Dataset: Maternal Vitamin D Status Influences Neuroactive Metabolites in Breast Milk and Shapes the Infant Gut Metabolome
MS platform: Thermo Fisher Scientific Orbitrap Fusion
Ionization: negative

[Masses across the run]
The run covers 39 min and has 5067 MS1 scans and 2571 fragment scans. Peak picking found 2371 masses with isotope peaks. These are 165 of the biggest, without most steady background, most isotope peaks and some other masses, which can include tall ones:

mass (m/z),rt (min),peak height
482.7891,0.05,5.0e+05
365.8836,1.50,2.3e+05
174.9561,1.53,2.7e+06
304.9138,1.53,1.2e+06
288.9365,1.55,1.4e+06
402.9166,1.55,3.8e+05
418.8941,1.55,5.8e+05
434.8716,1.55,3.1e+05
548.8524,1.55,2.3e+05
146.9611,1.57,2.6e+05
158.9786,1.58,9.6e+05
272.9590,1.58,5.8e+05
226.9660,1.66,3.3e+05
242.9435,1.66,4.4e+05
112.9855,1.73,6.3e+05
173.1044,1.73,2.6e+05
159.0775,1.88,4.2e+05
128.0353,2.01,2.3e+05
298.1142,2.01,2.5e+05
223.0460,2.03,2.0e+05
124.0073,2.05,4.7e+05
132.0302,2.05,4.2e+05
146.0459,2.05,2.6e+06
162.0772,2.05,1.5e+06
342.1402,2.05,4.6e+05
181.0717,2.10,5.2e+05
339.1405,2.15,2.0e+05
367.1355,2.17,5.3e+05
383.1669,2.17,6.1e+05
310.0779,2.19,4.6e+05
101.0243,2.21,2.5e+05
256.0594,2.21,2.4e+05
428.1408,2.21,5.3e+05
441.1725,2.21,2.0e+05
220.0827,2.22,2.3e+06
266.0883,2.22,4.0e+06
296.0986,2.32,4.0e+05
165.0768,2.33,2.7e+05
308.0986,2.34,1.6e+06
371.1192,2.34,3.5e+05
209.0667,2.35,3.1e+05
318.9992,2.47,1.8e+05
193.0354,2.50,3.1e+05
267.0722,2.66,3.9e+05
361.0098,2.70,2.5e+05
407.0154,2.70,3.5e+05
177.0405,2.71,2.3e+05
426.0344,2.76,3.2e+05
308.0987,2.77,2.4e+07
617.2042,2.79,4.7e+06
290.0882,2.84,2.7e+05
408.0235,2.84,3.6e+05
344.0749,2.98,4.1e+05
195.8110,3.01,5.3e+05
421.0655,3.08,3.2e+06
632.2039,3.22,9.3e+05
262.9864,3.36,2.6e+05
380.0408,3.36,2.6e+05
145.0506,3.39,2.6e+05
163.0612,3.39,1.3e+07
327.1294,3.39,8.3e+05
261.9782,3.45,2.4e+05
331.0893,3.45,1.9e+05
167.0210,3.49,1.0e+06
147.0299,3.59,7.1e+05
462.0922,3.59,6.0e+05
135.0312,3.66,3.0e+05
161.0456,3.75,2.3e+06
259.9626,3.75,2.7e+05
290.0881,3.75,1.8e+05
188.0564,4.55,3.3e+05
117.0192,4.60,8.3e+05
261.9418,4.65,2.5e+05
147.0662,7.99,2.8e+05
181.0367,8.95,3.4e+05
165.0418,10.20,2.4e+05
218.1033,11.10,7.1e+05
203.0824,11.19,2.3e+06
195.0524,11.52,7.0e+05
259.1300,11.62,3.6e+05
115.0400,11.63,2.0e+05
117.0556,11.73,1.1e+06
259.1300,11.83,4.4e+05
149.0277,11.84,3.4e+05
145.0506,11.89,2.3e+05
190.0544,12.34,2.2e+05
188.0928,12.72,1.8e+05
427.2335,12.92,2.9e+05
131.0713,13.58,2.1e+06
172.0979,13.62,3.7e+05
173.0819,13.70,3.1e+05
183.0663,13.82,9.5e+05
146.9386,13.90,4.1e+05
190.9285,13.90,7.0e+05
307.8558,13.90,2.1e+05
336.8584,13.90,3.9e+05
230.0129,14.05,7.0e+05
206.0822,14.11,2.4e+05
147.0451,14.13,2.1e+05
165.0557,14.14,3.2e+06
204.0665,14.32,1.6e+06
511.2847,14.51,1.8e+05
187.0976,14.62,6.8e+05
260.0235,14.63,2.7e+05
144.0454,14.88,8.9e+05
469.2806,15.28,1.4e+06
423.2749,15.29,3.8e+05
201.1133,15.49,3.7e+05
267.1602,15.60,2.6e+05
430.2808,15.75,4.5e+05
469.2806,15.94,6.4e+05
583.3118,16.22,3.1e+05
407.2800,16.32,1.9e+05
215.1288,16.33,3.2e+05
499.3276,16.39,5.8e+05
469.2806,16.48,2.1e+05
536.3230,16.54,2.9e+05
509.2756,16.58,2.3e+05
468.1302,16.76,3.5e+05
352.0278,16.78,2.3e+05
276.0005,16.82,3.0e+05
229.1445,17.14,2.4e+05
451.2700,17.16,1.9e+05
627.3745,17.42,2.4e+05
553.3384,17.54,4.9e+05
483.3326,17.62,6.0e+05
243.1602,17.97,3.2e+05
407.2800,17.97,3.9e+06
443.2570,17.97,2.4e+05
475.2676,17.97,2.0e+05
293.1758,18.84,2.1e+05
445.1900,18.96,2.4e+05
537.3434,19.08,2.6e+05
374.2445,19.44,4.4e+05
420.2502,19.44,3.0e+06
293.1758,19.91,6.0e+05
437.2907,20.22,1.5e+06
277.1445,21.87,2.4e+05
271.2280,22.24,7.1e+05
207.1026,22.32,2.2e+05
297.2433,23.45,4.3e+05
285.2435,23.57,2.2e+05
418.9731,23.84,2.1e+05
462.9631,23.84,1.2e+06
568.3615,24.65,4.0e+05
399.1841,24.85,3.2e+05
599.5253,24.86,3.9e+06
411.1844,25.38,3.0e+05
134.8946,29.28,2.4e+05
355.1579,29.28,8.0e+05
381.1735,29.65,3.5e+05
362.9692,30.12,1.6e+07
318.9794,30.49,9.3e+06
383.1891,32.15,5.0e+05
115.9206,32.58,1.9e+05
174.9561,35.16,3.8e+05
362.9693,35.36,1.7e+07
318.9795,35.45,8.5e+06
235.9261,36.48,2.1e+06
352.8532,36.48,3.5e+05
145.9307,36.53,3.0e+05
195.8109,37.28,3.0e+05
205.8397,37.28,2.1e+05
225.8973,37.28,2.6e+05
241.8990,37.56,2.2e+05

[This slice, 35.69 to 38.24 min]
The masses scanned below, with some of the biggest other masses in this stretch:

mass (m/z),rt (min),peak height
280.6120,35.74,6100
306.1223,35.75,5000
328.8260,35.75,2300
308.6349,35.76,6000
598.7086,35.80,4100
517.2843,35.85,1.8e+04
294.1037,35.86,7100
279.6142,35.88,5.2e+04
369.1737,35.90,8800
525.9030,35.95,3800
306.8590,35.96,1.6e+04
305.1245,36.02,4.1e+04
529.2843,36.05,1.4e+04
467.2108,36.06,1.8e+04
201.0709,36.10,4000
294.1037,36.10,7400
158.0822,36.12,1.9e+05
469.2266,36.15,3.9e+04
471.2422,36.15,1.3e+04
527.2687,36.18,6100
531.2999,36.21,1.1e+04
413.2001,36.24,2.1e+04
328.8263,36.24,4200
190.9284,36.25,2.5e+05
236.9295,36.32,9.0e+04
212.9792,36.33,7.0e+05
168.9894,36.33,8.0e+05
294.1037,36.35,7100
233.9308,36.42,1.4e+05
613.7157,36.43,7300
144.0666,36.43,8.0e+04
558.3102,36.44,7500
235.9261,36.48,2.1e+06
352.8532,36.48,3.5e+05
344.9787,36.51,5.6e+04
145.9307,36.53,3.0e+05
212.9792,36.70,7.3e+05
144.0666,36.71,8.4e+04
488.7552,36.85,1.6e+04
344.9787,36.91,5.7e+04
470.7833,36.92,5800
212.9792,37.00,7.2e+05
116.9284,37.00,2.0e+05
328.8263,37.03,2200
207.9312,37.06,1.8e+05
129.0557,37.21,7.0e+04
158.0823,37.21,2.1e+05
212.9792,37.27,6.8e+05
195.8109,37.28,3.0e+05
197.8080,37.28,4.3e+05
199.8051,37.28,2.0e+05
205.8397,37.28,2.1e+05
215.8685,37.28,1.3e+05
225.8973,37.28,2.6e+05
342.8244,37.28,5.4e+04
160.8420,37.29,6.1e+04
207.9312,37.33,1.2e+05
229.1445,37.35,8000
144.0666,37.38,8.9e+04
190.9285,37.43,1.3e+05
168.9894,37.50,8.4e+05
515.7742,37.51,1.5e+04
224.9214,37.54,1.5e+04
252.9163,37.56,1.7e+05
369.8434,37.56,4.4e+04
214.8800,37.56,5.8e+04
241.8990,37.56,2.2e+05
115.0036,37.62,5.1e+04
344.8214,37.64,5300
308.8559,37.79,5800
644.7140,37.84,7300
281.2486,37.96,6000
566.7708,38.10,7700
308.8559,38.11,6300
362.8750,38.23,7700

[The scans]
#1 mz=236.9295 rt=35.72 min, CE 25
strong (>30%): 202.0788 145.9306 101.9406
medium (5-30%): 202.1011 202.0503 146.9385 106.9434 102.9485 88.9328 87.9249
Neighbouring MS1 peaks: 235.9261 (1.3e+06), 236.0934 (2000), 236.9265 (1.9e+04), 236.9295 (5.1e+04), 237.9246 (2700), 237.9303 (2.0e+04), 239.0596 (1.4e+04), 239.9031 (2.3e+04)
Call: Reads as inorganic or metal-containing ion. Confidence 0.80.

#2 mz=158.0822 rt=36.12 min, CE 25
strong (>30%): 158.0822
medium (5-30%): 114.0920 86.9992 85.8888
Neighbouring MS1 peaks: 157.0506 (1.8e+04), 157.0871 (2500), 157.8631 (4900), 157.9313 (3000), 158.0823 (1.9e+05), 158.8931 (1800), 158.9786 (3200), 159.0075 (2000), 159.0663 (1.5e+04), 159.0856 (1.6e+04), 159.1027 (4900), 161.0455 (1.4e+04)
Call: Likely formula C7H13NO3 ([M-H]-, ion C7H12NO3-). Confidence 0.90.
Annotated peaks:
- 114.0920 C6H12NO-
- 158.0822 C7H12NO3- precursor

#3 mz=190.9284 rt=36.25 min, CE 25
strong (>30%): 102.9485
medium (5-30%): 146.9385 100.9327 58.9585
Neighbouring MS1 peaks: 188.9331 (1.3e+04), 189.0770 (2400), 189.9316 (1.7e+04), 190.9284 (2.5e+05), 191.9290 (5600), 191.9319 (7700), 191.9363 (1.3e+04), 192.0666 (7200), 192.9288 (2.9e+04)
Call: Reads as inorganic or metal-containing ion. Confidence 0.80.

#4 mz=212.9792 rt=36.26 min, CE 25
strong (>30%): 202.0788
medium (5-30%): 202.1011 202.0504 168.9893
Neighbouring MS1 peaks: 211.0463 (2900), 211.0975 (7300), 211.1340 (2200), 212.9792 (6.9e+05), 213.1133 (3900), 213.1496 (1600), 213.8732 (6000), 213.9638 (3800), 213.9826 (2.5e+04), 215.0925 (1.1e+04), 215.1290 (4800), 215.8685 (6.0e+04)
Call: Ion formula C4F7O2-; adduct and structure open. Much of the strong signal is not assigned to this ion.

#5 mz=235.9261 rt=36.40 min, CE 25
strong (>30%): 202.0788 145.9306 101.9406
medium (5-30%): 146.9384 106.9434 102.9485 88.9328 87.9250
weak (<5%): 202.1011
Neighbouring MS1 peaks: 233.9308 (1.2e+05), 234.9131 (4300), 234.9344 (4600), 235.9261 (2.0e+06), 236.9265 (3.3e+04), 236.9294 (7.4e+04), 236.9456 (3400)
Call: Reads as inorganic or metal-containing ion. Confidence 0.80.

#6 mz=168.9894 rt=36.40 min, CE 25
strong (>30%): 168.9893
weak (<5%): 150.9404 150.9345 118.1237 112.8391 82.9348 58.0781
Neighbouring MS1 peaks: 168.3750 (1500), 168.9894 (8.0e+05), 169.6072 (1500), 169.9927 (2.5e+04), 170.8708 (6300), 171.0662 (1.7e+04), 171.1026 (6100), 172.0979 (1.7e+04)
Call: Reads as inorganic or metal-containing ion. Confidence 0.65.

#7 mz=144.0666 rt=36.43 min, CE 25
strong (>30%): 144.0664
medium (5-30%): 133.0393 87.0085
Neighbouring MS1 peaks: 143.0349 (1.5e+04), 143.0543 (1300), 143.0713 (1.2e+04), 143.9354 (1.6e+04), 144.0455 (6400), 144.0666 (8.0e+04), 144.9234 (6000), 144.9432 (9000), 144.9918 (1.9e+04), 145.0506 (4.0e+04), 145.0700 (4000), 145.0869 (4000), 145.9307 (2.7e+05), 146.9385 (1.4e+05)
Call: Likely formula C6H11NO3 ([M-H]-, ion C6H10NO3-). This scan alone may not settle the call. Confidence 0.74.
Annotated peaks:
- 87.0085 C3H3O3-
- 144.0664 C6H10NO3- precursor

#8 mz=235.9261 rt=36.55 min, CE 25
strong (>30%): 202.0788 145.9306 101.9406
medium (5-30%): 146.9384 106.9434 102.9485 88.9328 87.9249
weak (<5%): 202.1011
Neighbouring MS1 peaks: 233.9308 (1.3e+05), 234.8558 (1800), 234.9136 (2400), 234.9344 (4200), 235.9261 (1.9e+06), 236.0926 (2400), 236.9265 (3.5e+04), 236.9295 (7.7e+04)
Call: Reads as inorganic or metal-containing ion. Confidence 0.80.

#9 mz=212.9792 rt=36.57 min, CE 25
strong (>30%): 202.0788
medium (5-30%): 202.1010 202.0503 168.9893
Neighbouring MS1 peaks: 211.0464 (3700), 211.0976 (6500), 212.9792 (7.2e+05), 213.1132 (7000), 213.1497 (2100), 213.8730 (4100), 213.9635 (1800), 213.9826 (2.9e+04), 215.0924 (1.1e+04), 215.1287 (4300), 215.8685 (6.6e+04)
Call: Ion formula C4F7O2-; adduct and structure open. Much of the strong signal is not assigned to this ion.

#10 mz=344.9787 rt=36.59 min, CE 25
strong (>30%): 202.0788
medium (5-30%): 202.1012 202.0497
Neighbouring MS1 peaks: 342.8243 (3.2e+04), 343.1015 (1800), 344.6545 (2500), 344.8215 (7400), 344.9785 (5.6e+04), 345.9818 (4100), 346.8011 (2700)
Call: Ranked ion formulas (unconfirmed): C16H11BrClN2- 0.19.

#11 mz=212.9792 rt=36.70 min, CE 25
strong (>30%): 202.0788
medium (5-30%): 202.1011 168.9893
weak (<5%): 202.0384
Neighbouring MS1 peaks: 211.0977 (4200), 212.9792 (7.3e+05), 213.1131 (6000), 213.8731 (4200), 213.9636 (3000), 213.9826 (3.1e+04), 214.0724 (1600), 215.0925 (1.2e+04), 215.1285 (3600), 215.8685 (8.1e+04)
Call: Ion formula C4F7O2-; adduct and structure open. Much of the strong signal is not assigned to this ion.

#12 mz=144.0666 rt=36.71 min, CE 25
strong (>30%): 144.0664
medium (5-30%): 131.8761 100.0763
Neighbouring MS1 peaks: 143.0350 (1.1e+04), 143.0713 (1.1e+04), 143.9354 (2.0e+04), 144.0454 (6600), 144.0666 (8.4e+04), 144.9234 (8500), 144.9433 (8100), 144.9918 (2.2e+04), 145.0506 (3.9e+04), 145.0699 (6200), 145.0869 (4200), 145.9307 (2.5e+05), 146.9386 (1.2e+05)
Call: Ion formula C6H10NO3-; adduct and structure open. This scan alone may not settle the call. Confidence 0.93.
Annotated peaks:
- 100.0763 C5H10NO-
- 144.0664 C6H10NO3- precursor
Possible structures for C6H11NO3 [M-H]- (probability):
- 4-acetamidobutanoate, CC(=O)NCCCC(=O)O (0.16)
- other (0.84)

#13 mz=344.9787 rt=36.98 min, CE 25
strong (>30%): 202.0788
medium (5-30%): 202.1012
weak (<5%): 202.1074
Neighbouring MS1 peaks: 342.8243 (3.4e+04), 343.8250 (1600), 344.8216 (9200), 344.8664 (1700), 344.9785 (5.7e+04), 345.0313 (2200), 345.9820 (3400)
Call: Ranked ion formulas (unconfirmed): C16H11BrClN2- 0.21.

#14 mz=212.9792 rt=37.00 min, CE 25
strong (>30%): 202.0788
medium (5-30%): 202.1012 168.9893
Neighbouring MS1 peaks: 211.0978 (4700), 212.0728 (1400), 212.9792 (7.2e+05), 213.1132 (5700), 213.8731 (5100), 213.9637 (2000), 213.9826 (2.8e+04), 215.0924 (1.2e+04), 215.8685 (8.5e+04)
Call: Ion formula C4F7O2-; adduct and structure open. Much of the strong signal is not assigned to this ion.

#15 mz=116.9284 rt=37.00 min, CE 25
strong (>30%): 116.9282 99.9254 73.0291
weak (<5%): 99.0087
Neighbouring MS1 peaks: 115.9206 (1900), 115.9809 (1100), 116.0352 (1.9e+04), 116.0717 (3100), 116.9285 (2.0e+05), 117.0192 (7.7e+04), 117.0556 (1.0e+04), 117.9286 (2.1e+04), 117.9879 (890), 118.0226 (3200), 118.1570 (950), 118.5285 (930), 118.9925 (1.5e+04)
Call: Not annotated.

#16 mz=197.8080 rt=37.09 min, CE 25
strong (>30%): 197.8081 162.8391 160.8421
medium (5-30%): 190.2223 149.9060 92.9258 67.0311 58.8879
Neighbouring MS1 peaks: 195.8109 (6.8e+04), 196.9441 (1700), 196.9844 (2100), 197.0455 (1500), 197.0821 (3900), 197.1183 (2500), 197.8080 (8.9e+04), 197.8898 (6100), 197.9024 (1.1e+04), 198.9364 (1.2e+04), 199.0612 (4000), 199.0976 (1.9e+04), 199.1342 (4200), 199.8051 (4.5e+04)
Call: Reads as inorganic or metal-containing ion. Confidence 0.65.

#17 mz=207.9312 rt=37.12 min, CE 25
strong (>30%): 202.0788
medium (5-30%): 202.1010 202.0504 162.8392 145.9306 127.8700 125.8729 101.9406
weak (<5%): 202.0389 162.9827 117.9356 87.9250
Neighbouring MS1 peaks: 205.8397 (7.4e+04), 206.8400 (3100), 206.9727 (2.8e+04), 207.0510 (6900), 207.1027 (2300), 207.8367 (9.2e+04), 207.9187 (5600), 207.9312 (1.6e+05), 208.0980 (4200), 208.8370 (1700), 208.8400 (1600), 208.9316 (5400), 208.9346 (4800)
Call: Reads as inorganic or metal-containing ion. This scan alone may not settle the call. Confidence 0.78.

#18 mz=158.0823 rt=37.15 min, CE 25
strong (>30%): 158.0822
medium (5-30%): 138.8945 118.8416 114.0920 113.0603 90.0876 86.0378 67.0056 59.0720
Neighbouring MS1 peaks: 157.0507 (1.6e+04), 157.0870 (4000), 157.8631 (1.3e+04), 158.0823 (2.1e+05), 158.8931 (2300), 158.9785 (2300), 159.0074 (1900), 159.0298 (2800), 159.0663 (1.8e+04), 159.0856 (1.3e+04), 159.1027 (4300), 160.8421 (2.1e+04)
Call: Tentative composition C7H12NO3-. Confidence 0.73.
Annotated peaks:
- 67.0056 C3HNO-•
- 113.0603 C6H9O2-
- 114.0920 C6H12NO-
- 158.0822 C7H12NO3- precursor
Possible structures for C7H13NO3 [M-H]- (probability):
- 2-(2,2-dimethylpropanoylamino)acetic acid, CC(C)(C)C(=O)NCC(=O)O (0.10)
- other (0.90)

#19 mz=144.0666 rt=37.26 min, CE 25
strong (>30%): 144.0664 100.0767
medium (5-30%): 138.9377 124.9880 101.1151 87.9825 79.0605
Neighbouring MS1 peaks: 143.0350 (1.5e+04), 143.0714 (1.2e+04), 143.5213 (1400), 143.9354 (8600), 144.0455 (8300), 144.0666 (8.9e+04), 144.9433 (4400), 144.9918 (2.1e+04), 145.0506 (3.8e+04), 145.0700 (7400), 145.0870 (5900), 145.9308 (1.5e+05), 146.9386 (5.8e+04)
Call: Ion formula C6H10NO3-; adduct and structure open.

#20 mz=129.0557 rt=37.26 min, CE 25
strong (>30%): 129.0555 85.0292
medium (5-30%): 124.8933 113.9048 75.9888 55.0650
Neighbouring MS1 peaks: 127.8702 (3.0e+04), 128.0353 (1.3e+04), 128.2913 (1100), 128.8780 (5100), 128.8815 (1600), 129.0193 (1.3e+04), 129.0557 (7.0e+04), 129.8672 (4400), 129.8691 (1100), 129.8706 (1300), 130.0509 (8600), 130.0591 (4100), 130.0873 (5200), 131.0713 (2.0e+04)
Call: Likely formula C6H10O3 ([M-H]-, ion C6H9O3-).

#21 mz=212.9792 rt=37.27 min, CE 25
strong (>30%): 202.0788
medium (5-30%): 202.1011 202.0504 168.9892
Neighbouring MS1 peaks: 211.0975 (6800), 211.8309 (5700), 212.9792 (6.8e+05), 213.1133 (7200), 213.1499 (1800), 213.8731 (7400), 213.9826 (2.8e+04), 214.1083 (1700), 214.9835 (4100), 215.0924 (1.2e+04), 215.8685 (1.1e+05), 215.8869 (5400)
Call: Ion formula C4F7O2-; adduct and structure open. Much of the strong signal is not assigned to this ion.

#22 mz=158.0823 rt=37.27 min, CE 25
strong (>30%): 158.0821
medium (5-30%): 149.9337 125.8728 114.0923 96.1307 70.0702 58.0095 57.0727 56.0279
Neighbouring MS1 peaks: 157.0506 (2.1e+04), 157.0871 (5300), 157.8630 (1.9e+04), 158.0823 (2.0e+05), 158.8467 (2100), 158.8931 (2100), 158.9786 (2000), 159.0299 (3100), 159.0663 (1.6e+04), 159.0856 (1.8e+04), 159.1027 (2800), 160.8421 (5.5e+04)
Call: Tentative composition C7H12NO3-.

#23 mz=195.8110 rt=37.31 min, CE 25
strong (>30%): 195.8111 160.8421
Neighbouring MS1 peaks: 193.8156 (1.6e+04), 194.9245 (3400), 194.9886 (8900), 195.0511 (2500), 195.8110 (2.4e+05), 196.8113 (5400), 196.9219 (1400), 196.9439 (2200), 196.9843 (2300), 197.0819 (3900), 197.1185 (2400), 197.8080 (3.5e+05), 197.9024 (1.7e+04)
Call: Reads as inorganic or metal-containing ion. Confidence 0.65.

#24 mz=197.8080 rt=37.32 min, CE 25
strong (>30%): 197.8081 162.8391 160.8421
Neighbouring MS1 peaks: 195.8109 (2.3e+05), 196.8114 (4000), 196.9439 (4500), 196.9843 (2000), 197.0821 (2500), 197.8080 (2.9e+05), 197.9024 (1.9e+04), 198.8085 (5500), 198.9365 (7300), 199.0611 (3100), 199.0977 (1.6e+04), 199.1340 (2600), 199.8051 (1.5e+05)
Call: Reads as inorganic or metal-containing ion. Confidence 0.80.

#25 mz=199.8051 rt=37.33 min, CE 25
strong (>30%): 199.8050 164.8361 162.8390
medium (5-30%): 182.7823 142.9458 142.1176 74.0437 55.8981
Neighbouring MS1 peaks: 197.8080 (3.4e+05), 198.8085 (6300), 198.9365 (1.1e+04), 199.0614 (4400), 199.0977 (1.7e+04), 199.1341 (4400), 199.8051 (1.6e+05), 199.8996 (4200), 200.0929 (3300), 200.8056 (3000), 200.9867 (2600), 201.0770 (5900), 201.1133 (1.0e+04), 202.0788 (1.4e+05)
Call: Reads as inorganic or metal-containing ion. Confidence 0.65.

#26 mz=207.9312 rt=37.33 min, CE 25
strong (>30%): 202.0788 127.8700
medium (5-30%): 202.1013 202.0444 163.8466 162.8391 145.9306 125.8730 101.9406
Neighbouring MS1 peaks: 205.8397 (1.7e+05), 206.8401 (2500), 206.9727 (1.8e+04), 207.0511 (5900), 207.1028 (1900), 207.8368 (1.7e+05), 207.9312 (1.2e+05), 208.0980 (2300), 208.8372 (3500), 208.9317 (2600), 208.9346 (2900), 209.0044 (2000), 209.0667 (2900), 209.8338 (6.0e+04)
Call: Reads as inorganic or metal-containing ion. Confidence 0.80. The spectrum may be mixed.

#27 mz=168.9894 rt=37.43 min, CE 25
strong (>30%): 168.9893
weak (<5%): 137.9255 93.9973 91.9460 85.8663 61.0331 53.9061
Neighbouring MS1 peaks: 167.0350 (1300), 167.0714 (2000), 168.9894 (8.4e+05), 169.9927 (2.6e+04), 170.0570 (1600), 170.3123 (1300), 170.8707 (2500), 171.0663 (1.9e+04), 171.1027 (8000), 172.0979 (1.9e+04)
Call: Reads as inorganic or metal-containing ion. Confidence 0.65.

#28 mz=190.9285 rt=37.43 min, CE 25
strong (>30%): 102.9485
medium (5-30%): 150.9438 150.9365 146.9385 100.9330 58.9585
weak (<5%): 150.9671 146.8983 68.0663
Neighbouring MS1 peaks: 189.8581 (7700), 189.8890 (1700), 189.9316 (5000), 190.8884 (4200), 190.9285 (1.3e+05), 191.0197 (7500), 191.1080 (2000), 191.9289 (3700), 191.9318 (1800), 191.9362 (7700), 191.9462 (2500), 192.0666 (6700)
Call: Reads as inorganic or metal-containing ion. Confidence 0.80.

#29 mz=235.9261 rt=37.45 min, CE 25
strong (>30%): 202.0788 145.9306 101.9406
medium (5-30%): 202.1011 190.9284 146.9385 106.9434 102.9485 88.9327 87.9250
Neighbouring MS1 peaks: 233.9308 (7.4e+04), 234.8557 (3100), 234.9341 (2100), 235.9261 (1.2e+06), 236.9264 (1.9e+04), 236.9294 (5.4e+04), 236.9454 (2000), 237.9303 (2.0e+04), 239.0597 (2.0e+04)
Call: Reads as inorganic or metal-containing ion. Confidence 0.80.

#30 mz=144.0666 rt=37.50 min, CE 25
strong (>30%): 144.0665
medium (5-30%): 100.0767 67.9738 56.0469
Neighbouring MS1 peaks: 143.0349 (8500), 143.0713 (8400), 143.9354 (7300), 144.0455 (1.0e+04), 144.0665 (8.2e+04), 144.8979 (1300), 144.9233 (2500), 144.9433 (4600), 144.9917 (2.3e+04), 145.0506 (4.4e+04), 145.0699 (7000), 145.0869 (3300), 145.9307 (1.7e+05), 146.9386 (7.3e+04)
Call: Likely formula C6H11NO3 ([M-H]-, ion C6H10NO3-).

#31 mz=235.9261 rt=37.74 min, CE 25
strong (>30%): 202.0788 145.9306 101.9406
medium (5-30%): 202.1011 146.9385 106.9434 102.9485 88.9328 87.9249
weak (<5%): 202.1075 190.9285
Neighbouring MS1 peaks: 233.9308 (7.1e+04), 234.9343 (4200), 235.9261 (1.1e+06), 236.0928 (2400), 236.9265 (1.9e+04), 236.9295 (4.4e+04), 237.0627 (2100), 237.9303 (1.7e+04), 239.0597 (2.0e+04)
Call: Reads as inorganic or metal-containing ion. Confidence 0.80.

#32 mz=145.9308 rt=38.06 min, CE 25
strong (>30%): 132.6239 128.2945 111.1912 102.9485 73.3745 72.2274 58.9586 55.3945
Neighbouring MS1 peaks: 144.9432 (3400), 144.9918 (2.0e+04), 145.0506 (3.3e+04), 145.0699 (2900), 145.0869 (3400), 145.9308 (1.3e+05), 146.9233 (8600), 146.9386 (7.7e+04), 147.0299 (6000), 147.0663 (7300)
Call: Reads as inorganic or metal-containing ion. Confidence 0.80.

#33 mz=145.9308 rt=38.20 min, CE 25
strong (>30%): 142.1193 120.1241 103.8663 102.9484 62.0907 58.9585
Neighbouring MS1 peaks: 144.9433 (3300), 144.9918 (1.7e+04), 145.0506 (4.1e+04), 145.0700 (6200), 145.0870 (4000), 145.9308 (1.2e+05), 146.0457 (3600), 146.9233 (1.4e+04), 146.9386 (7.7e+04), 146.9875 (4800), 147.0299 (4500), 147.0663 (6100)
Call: Reads as inorganic or metal-containing ion. This scan alone may not settle the call. Confidence 0.78.

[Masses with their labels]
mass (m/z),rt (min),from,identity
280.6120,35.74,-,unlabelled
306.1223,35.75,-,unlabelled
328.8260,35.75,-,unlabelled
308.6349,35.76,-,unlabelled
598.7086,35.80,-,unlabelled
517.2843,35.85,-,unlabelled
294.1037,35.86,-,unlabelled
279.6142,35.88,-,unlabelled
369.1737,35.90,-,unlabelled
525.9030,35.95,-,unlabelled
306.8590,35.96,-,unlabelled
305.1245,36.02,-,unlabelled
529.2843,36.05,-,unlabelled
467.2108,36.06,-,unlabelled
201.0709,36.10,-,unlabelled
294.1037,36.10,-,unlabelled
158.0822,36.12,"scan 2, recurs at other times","probably C7H13NO3 [M-H]- (perhaps background, or a peak's tail)"
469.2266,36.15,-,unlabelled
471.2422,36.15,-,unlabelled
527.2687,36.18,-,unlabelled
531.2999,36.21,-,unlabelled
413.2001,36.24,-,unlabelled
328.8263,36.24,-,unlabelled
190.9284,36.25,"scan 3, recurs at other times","probably an inorganic or metal-containing ion (perhaps background, or a peak's tail)"
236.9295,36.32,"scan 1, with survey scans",probably an isotope peak of 235.9261
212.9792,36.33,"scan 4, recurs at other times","probably C4F7O2- (the spectrum may be mixed) (perhaps background, or a peak's tail)"
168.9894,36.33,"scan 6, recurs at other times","probably an inorganic or metal-containing ion (perhaps background, or a peak's tail)"
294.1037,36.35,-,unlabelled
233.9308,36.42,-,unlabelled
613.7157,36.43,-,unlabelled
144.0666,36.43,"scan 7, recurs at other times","probably C6H11NO3 [M-H]- (perhaps background, or a peak's tail)"
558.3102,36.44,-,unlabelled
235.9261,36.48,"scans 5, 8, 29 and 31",probably an inorganic or metal-containing ion
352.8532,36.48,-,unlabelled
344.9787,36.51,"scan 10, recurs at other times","unlabelled (perhaps background, or a peak's tail)"
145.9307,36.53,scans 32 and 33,probably an inorganic or metal-containing ion
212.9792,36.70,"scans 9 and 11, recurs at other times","probably C4F7O2- (the spectrum may be mixed) (perhaps background, or a peak's tail)"
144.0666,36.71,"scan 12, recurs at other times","probably C6H10NO3- (perhaps background, or a peak's tail)"
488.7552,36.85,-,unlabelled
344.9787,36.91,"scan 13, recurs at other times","unlabelled (perhaps background, or a peak's tail)"
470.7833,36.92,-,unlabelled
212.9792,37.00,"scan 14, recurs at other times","probably C4F7O2- (the spectrum may be mixed) (perhaps background, or a peak's tail)"
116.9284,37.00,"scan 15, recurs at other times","unlabelled (perhaps background, or a peak's tail)"
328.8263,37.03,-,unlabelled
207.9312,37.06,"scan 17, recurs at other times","probably an inorganic or metal-containing ion (perhaps background, or a peak's tail)"
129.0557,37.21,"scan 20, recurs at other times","probably C6H10O3 [M-H]- (perhaps background, or a peak's tail)"
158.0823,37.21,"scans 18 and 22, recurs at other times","tentatively C7H12NO3- (perhaps background, or a peak's tail)"
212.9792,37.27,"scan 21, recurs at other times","probably C4F7O2- (the spectrum may be mixed) (perhaps background, or a peak's tail)"
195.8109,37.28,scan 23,probably an inorganic or metal-containing ion
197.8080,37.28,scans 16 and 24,probably an inorganic or metal-containing ion
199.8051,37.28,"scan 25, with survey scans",probably an isotope peak of 197.8080
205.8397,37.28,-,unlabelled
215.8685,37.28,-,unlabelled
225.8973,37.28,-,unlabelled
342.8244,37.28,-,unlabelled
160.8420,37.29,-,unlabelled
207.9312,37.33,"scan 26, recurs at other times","probably an inorganic or metal-containing ion (perhaps background, or a peak's tail)"
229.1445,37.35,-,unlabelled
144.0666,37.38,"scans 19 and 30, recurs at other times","probably C6H11NO3 [M-H]- (perhaps background, or a peak's tail)"
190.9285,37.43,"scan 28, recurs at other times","probably an inorganic or metal-containing ion (perhaps background, or a peak's tail)"
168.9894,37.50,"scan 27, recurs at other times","probably an inorganic or metal-containing ion (perhaps background, or a peak's tail)"
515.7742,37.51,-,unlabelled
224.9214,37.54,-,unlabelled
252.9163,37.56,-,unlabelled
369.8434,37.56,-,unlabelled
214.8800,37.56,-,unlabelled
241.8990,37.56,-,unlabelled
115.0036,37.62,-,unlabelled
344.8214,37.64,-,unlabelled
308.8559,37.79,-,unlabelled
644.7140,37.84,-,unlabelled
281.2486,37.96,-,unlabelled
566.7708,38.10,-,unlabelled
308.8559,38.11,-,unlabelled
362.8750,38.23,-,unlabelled